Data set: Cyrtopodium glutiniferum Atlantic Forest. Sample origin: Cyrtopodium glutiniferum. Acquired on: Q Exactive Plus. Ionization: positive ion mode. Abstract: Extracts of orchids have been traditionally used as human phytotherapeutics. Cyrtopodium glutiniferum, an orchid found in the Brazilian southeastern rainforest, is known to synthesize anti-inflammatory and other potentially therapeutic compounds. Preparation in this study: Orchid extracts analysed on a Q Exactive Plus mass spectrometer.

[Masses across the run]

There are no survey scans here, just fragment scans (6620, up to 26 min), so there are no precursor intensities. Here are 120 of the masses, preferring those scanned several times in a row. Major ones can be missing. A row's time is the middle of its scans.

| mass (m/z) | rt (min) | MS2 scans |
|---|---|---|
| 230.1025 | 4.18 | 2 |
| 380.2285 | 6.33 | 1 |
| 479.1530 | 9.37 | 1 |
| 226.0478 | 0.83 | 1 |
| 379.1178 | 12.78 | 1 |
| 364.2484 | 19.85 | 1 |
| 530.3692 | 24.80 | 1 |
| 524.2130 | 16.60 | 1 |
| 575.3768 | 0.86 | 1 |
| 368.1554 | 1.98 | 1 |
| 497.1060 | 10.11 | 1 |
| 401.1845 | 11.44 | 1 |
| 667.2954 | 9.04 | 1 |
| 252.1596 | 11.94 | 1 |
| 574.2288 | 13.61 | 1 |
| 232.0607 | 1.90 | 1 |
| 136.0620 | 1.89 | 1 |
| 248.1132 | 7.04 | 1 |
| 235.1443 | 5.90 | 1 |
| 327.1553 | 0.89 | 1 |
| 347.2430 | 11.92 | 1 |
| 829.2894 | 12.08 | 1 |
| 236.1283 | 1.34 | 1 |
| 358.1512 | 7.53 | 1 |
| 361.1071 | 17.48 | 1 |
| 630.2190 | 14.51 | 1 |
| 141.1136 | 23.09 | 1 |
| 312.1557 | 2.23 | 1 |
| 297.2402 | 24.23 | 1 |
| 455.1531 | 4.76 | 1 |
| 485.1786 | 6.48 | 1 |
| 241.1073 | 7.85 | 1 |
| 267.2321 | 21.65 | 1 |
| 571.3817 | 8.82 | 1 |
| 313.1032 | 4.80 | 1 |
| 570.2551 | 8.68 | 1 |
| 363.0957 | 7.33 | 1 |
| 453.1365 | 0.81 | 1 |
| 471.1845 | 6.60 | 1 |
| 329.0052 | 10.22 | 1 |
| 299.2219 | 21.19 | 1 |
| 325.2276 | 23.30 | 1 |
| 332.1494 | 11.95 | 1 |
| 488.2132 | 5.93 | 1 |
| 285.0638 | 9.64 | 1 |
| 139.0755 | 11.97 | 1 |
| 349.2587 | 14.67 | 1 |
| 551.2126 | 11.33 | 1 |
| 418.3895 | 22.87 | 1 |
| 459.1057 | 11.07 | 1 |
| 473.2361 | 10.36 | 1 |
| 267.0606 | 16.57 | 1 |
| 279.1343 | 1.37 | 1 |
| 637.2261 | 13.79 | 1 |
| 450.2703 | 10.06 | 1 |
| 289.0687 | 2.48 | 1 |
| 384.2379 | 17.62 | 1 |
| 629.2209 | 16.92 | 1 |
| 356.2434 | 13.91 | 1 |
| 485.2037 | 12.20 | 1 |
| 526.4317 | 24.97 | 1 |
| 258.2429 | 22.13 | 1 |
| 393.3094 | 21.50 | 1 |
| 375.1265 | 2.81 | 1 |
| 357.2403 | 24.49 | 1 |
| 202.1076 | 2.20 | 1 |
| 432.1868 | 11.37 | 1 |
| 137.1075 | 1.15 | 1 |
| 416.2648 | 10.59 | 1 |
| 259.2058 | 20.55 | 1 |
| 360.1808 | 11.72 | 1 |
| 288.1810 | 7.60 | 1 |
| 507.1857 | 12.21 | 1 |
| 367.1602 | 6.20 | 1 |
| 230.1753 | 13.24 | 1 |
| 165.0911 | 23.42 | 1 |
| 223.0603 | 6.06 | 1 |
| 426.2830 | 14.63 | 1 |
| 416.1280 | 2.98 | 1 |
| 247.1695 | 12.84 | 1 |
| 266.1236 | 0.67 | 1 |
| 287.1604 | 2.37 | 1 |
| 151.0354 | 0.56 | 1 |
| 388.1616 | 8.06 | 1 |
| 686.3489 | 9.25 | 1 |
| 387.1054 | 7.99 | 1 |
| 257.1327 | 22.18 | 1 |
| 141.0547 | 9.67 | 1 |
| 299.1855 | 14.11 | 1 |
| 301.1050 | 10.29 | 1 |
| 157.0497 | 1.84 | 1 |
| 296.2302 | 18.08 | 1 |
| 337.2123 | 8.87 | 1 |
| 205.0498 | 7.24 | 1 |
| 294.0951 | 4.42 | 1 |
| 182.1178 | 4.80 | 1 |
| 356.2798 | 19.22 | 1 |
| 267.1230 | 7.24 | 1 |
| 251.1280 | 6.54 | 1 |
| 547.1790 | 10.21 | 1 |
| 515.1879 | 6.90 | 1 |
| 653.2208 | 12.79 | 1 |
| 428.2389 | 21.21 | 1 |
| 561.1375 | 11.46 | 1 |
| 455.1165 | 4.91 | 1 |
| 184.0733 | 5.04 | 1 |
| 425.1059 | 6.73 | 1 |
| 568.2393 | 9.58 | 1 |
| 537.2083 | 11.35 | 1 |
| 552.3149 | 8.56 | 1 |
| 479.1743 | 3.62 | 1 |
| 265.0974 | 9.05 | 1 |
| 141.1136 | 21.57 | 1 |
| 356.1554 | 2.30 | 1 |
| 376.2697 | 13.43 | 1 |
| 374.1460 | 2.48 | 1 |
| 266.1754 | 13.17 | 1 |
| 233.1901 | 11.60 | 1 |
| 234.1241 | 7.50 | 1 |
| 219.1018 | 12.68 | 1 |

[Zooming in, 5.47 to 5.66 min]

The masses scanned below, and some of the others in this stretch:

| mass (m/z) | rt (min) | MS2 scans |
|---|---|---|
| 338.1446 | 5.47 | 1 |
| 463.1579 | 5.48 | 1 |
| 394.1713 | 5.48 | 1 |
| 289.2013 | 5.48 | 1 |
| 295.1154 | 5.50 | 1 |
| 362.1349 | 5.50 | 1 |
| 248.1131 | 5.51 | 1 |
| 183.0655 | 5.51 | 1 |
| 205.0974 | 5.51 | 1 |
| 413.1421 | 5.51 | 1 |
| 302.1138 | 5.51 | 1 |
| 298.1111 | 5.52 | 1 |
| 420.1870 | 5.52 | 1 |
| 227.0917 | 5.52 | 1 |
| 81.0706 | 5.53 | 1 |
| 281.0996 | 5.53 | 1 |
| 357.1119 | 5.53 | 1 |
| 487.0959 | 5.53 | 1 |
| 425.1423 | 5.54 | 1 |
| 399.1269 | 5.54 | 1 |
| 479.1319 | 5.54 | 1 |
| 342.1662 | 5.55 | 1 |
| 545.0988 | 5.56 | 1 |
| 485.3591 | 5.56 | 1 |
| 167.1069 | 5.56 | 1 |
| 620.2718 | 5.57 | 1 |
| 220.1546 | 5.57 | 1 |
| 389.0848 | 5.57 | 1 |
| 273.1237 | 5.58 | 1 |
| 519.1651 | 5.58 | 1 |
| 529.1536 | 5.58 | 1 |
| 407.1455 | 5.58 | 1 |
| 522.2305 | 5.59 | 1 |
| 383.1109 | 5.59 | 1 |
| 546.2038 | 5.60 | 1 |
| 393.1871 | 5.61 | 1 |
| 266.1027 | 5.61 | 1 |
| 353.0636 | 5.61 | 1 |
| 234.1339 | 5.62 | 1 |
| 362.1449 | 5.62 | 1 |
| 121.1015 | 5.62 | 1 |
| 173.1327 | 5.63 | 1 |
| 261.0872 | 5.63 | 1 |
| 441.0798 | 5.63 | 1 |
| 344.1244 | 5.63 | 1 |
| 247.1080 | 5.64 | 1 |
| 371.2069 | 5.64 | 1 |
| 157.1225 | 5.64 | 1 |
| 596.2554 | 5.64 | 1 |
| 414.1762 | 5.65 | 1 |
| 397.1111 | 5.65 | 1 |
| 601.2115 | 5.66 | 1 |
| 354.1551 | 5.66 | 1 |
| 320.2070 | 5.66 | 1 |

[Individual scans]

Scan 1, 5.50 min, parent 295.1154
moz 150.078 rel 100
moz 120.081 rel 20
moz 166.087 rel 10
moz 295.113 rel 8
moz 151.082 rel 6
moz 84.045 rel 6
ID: Best ion formula, uncertain: C11H15N6O4+.
Peak assignments: 84.045 C4H6NO+; 120.081 C8H10N+; 150.078 C6H8N5+; 295.113 precursor
Chance of each structure for C11H14N6O4 [M+H]+: CNc1ncnc2c1ncn2C1OC(C(=O)O)C(N)C1O 16%; CC(O)C(NC(=O)N(C)c1ncnc2nc[nH]c12)C(=O)O 4%; not listed 80%

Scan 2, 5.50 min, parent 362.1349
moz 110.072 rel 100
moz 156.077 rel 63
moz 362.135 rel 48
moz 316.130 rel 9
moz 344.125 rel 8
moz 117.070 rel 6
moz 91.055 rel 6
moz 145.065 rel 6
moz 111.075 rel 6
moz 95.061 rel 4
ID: Ion C17H20N3O6+, likely [M+H]+ of C17H19N3O6; structure open. Class: Carboxylic acids and derivatives.
Peak assignments: 91.055 C7H7+; 95.061 C5H7N2+; 110.072 C5H8N3+; 117.070 C9H9+; 145.065 C10H9O+; 156.077 C6H10N3O2+; 316.130 C16H18N3O4+; 344.125 C17H18N3O5+; 362.135 precursor
Chance of each structure for C17H19N3O6 [M+H]+: O=C(CC(O)(Cc1ccccc1)C(=O)O)NC(Cc1cnc[nH]1)C(=O)O (in silico) 15%; not listed 85%

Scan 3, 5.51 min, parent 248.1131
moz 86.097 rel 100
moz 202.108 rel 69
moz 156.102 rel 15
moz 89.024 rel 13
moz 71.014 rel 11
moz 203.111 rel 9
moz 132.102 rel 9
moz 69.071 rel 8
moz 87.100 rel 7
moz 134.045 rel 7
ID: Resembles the [M+H]+ spectrum of 2-(3-carboxypropanoylamino)-3-methylpentanoic acid (CCC(C)C(NC(=O)CCC(=O)O)C(=O)O, m/z 232.1179); the precursor differs by +O. Formula C10H17NO6, [M+H]+. Treat the relationship as a lead only.
Peak assignments: 69.071 C5H9+; 71.014 C3H3O2+; 86.097 C5H12N+; 89.024 C3H5O3+; 132.102 C6H14NO2+; 134.045 C4H8NO4+; 202.108 C9H16NO4+

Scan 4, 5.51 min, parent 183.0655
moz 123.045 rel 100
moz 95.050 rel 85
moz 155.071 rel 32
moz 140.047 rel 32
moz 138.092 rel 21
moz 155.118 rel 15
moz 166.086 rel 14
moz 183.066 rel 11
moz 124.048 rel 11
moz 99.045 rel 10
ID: Ion C9H11O4+, likely [M+H]+ of C9H10O4; structure open.
Peak assignments: 95.050 C6H7O+; 99.045 C5H7O2+; 123.045 C7H7O2+; 140.047 C7H8O3+•; 155.071 C8H11O3+; 183.066 precursor
Chance of each structure for C9H10O4 [M+H]+: Syringaldehyde, COc1cc(C=O)cc(OC)c1O 14%; 5-hydroxy-2,4-dimethoxybenzaldehyde, COc1cc(OC)c(C=O)cc1O 3%; 4-hydroxy-2,5-dimethoxybenzaldehyde, COc1cc(C=O)c(OC)cc1O 3%; not listed 80%

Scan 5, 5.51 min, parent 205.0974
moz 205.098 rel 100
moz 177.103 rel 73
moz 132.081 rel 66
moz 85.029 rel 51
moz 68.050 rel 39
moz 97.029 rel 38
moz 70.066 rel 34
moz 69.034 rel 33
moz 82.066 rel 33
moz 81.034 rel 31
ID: Ion C11H13N2O2+, likely [M+H]+ of C11H12N2O2; structure open.
Peak assignments: 68.050 C4H6N+; 69.034 C4H5O+; 70.066 C4H8N+; 81.034 C5H5O+; 82.066 C5H8N+; 85.029 C4H5O2+; 97.029 C5H5O2+; 132.081 C9H10N+; 177.103 C10H13N2O+; 205.098 precursor
Chance of each structure for C11H12N2O2 [M+H]+: O=C1NC2=NCCCC2C12C=COC=C2 15%; O=C1C2=CCCNC2OC=C2C=CCN12 10%; 7,11-diazatricyclo[7.3.1.02,7]trideca-2,4-diene-6,10-dione, O=c1cccc2n1CC1CC2CN=C1O 3%; not listed 72%

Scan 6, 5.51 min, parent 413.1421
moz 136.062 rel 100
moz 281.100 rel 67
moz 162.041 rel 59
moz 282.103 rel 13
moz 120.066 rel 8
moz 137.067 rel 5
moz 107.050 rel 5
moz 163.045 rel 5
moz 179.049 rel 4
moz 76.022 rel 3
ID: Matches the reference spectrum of N6-Threonylcarbamoyladenosine. Formula C15H20N6O8, ion [M+H]+, structure C1(O)C(O)C(CO)OC1n1cnc2c(NC(=O)NC(C(=O)O)C(C)O)ncnc21.
Peak assignments: 120.066 C4H10NO3+ from *NC(C(=O)O)C(C)O; 136.062 C5H6N5+ protonated adenine; 281.100 C10H13N6O4+ from *n1cnc2c(NC(=O)NC(C(=O)O)C(C)O)ncnc21

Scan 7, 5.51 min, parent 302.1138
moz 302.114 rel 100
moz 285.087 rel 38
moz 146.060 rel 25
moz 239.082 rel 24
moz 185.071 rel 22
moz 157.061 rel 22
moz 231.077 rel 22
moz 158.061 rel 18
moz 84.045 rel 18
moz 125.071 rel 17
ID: Composition C15H16N3O4+; not identified further.
Peak assignments: 84.045 C4H6NO+; 125.071 C6H9N2O+; 146.060 C9H8NO+; 157.061 C6H9N2O3+; 158.061 C10H8NO+; 185.071 C11H9N2O+; 231.077 C12H11N2O3+; 239.082 C14H11N2O2+; 285.087 C15H13N2O4+; 302.114 precursor

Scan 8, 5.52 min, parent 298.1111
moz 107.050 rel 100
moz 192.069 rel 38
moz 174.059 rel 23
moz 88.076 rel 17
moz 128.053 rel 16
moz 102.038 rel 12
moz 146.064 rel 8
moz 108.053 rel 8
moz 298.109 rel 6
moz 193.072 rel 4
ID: Best ion formula, uncertain: C14H20NO4S+.
Peak assignments: 88.076 C4H10NO+; 102.038 C4H8NS+; 107.050 C7H7O+; 128.053 C6H10NS+; 146.064 C6H12NOS+; 174.059 C7H12NO2S+; 192.069 C7H14NO3S+; 298.109 precursor

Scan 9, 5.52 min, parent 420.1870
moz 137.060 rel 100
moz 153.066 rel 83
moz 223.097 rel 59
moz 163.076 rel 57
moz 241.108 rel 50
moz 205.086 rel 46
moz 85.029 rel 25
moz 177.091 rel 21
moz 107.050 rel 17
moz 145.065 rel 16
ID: Ion C18H30NO10+, likely [M+NH4]+ of C18H26O10; structure open.
Peak assignments: 85.029 C4H5O2+; 107.050 C7H7O+; 137.060 C8H9O2+; 145.065 C10H9O+; 163.076 C10H11O2+; 177.091 C11H13O2+; 205.086 C12H13O3+; 223.097 C12H15O4+; 241.108 C12H17O5+

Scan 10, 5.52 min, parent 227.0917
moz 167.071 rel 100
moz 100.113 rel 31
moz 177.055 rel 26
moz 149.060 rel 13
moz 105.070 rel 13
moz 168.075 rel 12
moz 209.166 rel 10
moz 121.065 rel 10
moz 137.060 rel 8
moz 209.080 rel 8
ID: Ion C11H15O5+, likely [M+H]+ of C11H14O5; structure open.
Peak assignments: 105.070 C8H9+; 121.065 C8H9O+; 137.060 C8H9O2+; 149.060 C9H9O2+; 167.071 C9H11O3+; 177.055 C10H9O3+

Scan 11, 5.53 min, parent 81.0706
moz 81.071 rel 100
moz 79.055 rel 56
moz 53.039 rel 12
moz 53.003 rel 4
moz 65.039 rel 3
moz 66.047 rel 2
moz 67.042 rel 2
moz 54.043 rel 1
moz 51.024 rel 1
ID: Mass differences fit C2H4 to 53.039. Low-mass fragments fit 79.055 C6H7+.

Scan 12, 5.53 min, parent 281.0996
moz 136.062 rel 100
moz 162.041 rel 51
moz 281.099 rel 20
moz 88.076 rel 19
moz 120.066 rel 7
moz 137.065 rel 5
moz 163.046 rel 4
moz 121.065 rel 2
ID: Ion C10H13N6O4+, likely [M+H]+ of C10H12N6O4; structure open.
Peak assignments: 88.076 C4H10NO+; 120.066 C4H10NO3+; 136.062 C5H6N5+; 162.041 C6H4N5O+; 281.099 precursor
Chance of each structure for C10H12N6O4 [M+H]+: 3-hydroxy-2-(7H-purin-6-ylcarbamoylamino)butanoic acid, CC(O)C(NC(=O)Nc1ncnc2nc[nH]c12)C(=O)O 38%; not listed 62%

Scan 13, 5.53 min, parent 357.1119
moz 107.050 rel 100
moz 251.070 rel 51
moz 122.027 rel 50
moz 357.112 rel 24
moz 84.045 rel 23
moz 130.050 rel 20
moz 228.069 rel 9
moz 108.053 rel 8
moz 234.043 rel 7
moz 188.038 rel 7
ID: Ion C15H21N2O6S+, likely [M+H]+ of C15H20N2O6S; structure open. Class: Carboxylic acids and derivatives.
Peak assignments: 84.045 C4H6NO+; 107.050 C7H7O+; 122.027 C3H8NO2S+; 130.050 C5H8NO3+; 188.038 C7H10NO3S+; 228.069 C10H14NO3S+; 234.043 C8H12NO5S+; 251.070 C8H15N2O5S+; 357.112 precursor

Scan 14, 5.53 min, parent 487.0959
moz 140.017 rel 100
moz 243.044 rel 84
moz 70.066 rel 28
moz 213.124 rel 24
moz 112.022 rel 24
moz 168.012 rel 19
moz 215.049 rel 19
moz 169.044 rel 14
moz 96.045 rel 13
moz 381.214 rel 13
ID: Low-mass fragments fit 96.045 C5H6NO+. Tentative formulas, best first: C26H19N2O6S+ 0.17.

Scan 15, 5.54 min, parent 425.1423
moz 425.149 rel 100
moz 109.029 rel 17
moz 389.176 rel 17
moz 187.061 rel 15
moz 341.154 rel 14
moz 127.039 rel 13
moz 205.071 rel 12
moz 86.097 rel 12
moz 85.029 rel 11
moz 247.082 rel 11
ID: Elutes with scan 9, and the two masses fit one molecule, C18H26O10, as [M+NH4]+ there and [M+Na]+ here. Going by this scan only: Low-mass fragments fit 127.039 C6H7O3+, 109.029 C6H5O2+, 86.097 C5H12N+, 85.029 C4H5O2+.

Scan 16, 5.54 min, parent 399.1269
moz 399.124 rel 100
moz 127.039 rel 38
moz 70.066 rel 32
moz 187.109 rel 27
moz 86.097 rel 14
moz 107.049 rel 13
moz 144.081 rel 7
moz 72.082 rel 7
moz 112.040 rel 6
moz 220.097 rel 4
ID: Low-mass fragments fit 144.081 C10H10N+, 127.039 C6H7O3+, 112.040 C5H6NO2+, 107.049 C7H7O+, 86.097 C5H12N+.

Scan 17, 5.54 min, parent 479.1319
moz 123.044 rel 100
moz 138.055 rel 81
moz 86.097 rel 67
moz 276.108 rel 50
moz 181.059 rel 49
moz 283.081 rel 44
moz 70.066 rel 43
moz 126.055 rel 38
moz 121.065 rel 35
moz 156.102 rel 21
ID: Low-mass fragments fit 156.102 C8H14NO2+, 138.055 C7H8NO2+, 126.055 C6H8NO2+, 123.044 C7H7O2+, 121.065 C8H9O+, 86.097 C5H12N+, 70.066 C4H8N+.

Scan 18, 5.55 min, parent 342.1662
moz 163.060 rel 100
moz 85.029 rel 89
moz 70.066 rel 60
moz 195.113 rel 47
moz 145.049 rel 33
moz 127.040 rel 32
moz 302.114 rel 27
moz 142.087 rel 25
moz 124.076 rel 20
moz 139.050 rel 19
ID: Low-mass fragments fit 142.087 C7H12NO2+, 139.050 C6H7N2O2+, 127.040 C6H7O3+, 124.076 C7H10NO+, 85.029 C4H5O2+.

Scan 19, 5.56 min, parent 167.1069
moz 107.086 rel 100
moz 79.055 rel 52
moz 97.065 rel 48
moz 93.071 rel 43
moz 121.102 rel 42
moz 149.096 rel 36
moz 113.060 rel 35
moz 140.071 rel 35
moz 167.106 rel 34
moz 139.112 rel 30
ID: Composition C10H15O2+; not identified further.
Peak assignments: 79.055 C6H7+; 93.071 C7H9+; 97.065 C6H9O+; 107.086 C8H11+; 113.060 C6H9O2+; 121.102 C9H13+; 139.112 C9H15O+; 149.096 C10H13O+; 167.106 precursor

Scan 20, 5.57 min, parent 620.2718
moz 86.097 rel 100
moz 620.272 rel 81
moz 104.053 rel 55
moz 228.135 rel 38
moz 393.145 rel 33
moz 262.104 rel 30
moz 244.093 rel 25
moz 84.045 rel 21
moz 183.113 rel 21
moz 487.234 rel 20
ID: Low-mass fragments fit 86.097 C5H12N+, 84.045 C4H6NO+.

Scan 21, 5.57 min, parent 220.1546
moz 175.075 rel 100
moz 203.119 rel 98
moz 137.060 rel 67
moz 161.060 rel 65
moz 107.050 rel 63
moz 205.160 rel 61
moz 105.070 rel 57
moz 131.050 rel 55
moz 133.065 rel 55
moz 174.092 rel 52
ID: Unassigned.

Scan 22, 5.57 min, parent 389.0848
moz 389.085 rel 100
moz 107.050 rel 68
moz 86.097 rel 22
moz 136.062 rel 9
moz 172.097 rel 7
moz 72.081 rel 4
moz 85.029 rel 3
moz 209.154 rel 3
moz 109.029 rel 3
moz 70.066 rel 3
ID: Low-mass fragments fit 136.062 C5H6N5+, 107.050 C7H7O+, 86.097 C5H12N+, 85.029 C4H5O2+, 72.081 C4H10N+.

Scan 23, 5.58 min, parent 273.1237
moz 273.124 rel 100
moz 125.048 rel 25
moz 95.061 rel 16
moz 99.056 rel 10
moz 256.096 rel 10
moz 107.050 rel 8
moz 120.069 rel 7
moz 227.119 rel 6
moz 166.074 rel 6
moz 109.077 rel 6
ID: Tentatively O=C(O)C(Cc1ccc(O)cc1)NCc1cccnc1 (C15H16N2O3, [M+H]+).
Peak assignments: 95.061 C5H7N2+; 99.056 C4H7N2O+; 107.050 C7H7O+; 109.077 C6H9N2+; 120.069 C7H8N2+•; 125.048 C6H7NO2+•; 166.074 C8H10N2O2+•; 227.119 C14H15N2O+; 273.124 precursor
Chance of each structure for C15H16N2O3 [M+H]+: O=C(O)C(Cc1ccc(O)cc1)NCc1cccnc1 63%; 2-(4-aminoanilino)-3-(4-hydroxyphenyl)propanoic acid, Nc1ccc(NC(Cc2ccc(O)cc2)C(=O)O)cc1 8%; O=C(O)C(Cc1ccc(O)cc1)NCc1ccccn1 3%; not listed 26%

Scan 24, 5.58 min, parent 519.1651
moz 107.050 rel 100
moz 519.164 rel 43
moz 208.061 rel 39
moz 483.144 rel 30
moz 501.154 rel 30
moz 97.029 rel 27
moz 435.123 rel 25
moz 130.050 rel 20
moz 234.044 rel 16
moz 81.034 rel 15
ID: Best ion formula, uncertain: C21H31N2O11S+.
Peak assignments: 81.034 C5H5O+; 97.029 C5H5O2+; 107.050 C7H7O+; 130.050 C5H8NO3+; 208.061 C10H10NO4+; 234.044 C8H12NO5S+; 435.123 C20H23N2O7S+; 483.144 C21H27N2O9S+; 519.164 precursor

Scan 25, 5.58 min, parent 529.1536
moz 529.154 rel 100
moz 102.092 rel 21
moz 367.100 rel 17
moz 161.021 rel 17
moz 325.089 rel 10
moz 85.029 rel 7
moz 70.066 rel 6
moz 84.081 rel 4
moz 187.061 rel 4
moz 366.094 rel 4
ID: Low-mass fragments fit 102.092 C5H12NO+, 85.029 C4H5O2+, 84.081 C5H10N+, 70.066 C4H8N+.

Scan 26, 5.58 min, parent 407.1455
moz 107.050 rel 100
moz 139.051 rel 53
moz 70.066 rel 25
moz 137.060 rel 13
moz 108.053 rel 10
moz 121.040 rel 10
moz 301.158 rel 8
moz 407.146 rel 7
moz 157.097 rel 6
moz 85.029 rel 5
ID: Tentative formulas, best first: C19H23N2O8+ 0.58. If right, neutral C19H22N2O8, [M+H]+. Assuming C19H23N2O8+: fragments: 157.097 C7H13N2O2+, 139.051 C6H7N2O2+, 137.060 C8H9O2+, 121.040 C6H5N2O+, 107.050 C7H7O+, 85.029 C4H5O2+, 70.066 C4H8N+.

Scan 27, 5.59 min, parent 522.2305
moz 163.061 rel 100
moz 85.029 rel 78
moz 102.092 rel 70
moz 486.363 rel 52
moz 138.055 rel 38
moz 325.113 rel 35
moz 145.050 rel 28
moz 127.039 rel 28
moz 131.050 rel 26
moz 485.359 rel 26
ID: Low-mass fragments fit 163.061 C6H11O5+, 145.050 C6H9O4+, 138.055 C7H8NO2+, 127.039 C6H7O3+, 102.092 C5H12NO+, 85.029 C4H5O2+.

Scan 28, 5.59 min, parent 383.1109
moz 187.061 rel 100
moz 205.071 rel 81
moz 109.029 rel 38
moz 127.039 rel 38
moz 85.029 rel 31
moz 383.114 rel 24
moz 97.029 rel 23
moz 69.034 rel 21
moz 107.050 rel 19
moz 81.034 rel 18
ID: Low-mass fragments fit 127.039 C6H7O3+, 109.029 C6H5O2+, 107.050 C7H7O+, 97.029 C5H5O2+, 85.029 C4H5O2+, 81.034 C5H5O+.

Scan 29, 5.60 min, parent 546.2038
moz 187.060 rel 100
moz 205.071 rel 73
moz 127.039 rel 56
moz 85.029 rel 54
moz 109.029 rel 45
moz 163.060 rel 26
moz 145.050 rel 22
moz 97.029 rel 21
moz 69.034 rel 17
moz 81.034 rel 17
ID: Ion C20H36NO16+, likely [M+NH4]+ of C20H32O16; structure open.
Peak assignments: 69.034 C4H5O+; 81.034 C5H5O+; 85.029 C4H5O2+; 97.029 C5H5O2+; 109.029 C6H5O2+; 127.039 C6H7O3+; 145.050 C6H9O4+; 163.060 C6H11O5+; 187.060 C8H11O5+; 205.071 C8H13O6+

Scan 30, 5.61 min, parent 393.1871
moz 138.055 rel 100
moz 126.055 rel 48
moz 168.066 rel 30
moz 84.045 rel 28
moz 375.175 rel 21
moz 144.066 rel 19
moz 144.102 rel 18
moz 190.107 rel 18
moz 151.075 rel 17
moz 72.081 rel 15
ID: Ion C16H29N2O9+, likely [M+H]+ of C16H28N2O9; structure open.
Peak assignments: 72.081 C4H10N+; 84.045 C4H6NO+; 126.055 C6H8NO2+; 138.055 C7H8NO2+; 144.066 C6H10NO3+; 144.102 C7H14NO2+; 151.075 C9H11O2+; 168.066 C8H10NO3+; 190.107 C8H16NO4+
Chance of each structure for C16H28N2O9 [M+H]+: CC(=O)NC1C(O)OC(CO)C(O)C1OC(C)C(=O)NC(C(=O)O)C(C)C (in silico) 10%; CC(=O)NC(C=O)C(OC(C)C(=O)NC(C(=O)O)C(C)C)C(O)C(O)CO (in silico) 3%; not listed 87%

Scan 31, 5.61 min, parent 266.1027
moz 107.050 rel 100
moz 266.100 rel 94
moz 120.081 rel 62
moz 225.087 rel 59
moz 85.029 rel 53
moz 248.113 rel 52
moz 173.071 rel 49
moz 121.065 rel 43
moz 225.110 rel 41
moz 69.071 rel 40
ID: Low-mass fragments fit 173.071 C10H9N2O+, 121.065 C8H9O+, 120.081 C8H10N+, 107.050 C7H7O+, 85.029 C4H5O2+, 69.071 C5H9+.

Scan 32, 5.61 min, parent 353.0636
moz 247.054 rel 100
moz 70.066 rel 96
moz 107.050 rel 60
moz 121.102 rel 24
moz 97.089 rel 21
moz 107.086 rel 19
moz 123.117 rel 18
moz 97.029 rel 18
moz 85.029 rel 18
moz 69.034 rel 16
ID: Low-mass fragments fit 123.117 C9H15+, 121.102 C9H13+, 107.086 C8H11+, 107.050 C7H7O+, 97.029 C5H5O2+, 85.029 C4H5O2+.

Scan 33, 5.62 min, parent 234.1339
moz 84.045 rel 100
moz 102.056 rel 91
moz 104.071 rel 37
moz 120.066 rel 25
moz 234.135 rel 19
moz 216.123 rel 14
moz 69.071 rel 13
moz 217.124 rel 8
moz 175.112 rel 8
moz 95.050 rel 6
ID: Ion C10H20NO5+, likely [M+H]+ of C10H19NO5; structure open. Class: Carboxylic acids and derivatives.
Peak assignments: 69.071 C5H9+; 84.045 C4H6NO+; 95.050 C6H7O+; 102.056 C4H8NO2+; 104.071 C4H10NO2+; 120.066 C4H10NO3+; 216.123 C10H18NO4+; 234.135 precursor

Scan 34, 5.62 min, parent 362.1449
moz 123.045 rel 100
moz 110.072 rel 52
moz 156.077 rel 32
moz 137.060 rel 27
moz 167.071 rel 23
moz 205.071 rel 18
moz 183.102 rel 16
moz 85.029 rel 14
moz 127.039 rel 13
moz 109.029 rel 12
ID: Ion C15H24NO9+, likely [M+NH4]+ of C15H20O9; structure open. Class: Organooxygen compounds.
Peak assignments: 85.029 C4H5O2+; 109.029 C6H5O2+; 123.045 C7H7O2+; 127.039 C6H7O3+; 137.060 C8H9O2+; 167.071 C9H11O3+; 183.102 C10H15O3+; 205.071 C8H13O6+

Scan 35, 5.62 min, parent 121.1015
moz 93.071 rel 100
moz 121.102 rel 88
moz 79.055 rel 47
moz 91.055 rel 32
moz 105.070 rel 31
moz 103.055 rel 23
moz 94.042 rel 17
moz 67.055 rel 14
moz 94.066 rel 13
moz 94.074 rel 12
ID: Composition C9H13+; not identified further. May be an in-source fragment.
Peak assignments: 67.055 C5H7+; 79.055 C6H7+; 91.055 C7H7+; 93.071 C7H9+; 105.070 C8H9+; 121.102 precursor

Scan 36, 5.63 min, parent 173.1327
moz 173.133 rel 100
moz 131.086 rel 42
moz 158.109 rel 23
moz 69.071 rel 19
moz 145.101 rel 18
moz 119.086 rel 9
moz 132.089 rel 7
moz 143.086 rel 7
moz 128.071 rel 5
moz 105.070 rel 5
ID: Composition C13H17+; not identified further.
Peak assignments: 69.071 C5H9+; 105.070 C8H9+; 119.086 C9H11+; 131.086 C10H11+; 143.086 C11H11+; 145.101 C11H13+; 158.109 C12H14+•; 173.133 precursor

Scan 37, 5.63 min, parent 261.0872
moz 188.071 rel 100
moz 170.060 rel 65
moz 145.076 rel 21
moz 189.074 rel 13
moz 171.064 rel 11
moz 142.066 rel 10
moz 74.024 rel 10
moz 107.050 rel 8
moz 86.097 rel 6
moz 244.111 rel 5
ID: Tentatively O=C(O)C1Cc2c([nH]c3ccccc23)C(C(=O)O)N1 or a related isomer (C13H12N2O4, [M+H]+).
Peak assignments: 74.024 C2H4NO2+; 107.050 C7H7O+; 142.066 C10H8N+; 145.076 C9H9N2+; 170.060 C11H8NO+; 188.071 C11H10NO2+
Chance of each structure for C13H12N2O4 [M+H]+: O=C(O)C1Cc2c([nH]c3ccccc23)C(C(=O)O)N1 41%; not listed 59%

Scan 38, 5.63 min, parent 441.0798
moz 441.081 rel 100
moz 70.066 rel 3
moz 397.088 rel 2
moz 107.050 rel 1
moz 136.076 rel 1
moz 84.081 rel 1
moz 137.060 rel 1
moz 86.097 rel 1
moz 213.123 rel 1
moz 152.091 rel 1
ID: Low-mass fragments fit 136.076 C8H10NO+, 107.050 C7H7O+, 86.097 C5H12N+, 84.081 C5H10N+, 70.066 C4H8N+.

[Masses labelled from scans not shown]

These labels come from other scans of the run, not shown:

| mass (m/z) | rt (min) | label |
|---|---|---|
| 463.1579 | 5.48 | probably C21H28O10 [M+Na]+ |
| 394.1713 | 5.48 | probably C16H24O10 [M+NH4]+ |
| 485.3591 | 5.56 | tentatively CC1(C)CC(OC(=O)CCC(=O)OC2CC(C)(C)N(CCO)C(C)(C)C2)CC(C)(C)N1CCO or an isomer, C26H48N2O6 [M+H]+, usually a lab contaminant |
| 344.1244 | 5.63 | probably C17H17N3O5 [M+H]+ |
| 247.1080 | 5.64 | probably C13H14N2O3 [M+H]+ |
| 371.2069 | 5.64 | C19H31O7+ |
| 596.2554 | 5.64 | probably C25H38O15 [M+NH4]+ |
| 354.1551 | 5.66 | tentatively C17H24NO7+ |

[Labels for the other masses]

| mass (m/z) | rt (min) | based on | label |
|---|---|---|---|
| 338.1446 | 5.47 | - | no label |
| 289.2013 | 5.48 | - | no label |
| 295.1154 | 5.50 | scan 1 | tentatively C11H15N6O4+ |
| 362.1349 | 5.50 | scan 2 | probably C17H19N3O6 [M+H]+ |
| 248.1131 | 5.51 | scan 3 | probably C10H17NO6 [M+H]+ |
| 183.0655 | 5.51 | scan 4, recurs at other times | probably C9H10O4 [M+H]+ (perhaps background, or a peak's tail) |
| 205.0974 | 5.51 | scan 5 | probably C11H12N2O2 [M+H]+ |
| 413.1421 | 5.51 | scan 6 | putatively N6-Threonylcarbamoyladenosine, C15H20N6O8 [M+H]+ |
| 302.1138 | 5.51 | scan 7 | C15H16N3O4+ |
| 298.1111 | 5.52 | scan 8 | tentatively C14H20NO4S+ |
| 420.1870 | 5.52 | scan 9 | probably C18H26O10 [M+NH4]+ |
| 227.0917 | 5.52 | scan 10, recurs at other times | probably C11H14O5 [M+H]+ (perhaps background, or a peak's tail) |
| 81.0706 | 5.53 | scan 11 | no label |
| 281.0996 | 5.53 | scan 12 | probably C10H12N6O4 [M+H]+ |
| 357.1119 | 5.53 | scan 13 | probably C15H20N2O6S [M+H]+ |
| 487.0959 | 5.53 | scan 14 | no label |
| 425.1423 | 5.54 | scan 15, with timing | probably [M+Na]+ of the molecule that gives 420.1870 (C18H26O10) |
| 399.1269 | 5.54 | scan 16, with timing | probably [M+Na]+ of the molecule that gives 394.1713 (C16H24O10) |
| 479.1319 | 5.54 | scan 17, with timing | probably [M+K]+ of the molecule that gives 463.1579 (C21H28O10) |
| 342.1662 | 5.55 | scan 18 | no label |
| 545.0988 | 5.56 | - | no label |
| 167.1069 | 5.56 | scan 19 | C10H15O2+ |
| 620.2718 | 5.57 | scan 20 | no label |
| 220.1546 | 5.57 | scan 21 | no label |
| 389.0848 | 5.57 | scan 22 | no label |
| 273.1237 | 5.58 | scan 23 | tentatively O=C(O)C(Cc1ccc(O)cc1)NCc1cccnc1, C15H16N2O3 [M+H]+ |
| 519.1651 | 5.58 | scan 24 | tentatively C21H31N2O11S+ |
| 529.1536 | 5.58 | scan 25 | no label |
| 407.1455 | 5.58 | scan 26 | no label |
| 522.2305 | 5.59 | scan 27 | no label |
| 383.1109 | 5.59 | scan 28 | no label |
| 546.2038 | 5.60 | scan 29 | probably C20H32O16 [M+NH4]+ |
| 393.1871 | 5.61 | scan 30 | probably C16H28N2O9 [M+H]+ |
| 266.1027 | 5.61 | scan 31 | no label |
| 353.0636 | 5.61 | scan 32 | no label |
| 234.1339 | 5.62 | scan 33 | probably C10H19NO5 [M+H]+ |
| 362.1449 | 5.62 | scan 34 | probably C15H20O9 [M+NH4]+ |
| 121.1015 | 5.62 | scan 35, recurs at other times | C9H13+ (perhaps background, or a peak's tail) |
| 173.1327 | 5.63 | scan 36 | C13H17+ |
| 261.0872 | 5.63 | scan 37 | tentatively O=C(O)C1Cc2c([nH]c3ccccc23)C(C(=O)O)N1 or an isomer, C13H12N2O4 [M+H]+ |
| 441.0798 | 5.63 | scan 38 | no label |
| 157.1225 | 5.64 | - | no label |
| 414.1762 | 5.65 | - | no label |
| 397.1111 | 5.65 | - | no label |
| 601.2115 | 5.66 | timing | probably [M+Na]+ of the molecule that gives 596.2554 (C25H38O15) |
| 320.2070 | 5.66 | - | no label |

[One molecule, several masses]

- At 5.48 min, 2 masses probably come from one molecule, C21H28O10: 463.1579 [M+Na]+ and 479.1319 [M+K]+.
- At 5.48 min, 2 masses probably come from one molecule, C16H24O10: 394.1713 [M+NH4]+ and 399.1269 [M+Na]+.
- At 5.52 min, 2 masses probably come from one molecule, C18H26O10: 420.1870 [M+NH4]+ and 425.1423 [M+Na]+.
- At 5.64 min, 2 masses probably come from one molecule, C25H38O15: 596.2554 [M+NH4]+ and 601.2115 [M+Na]+.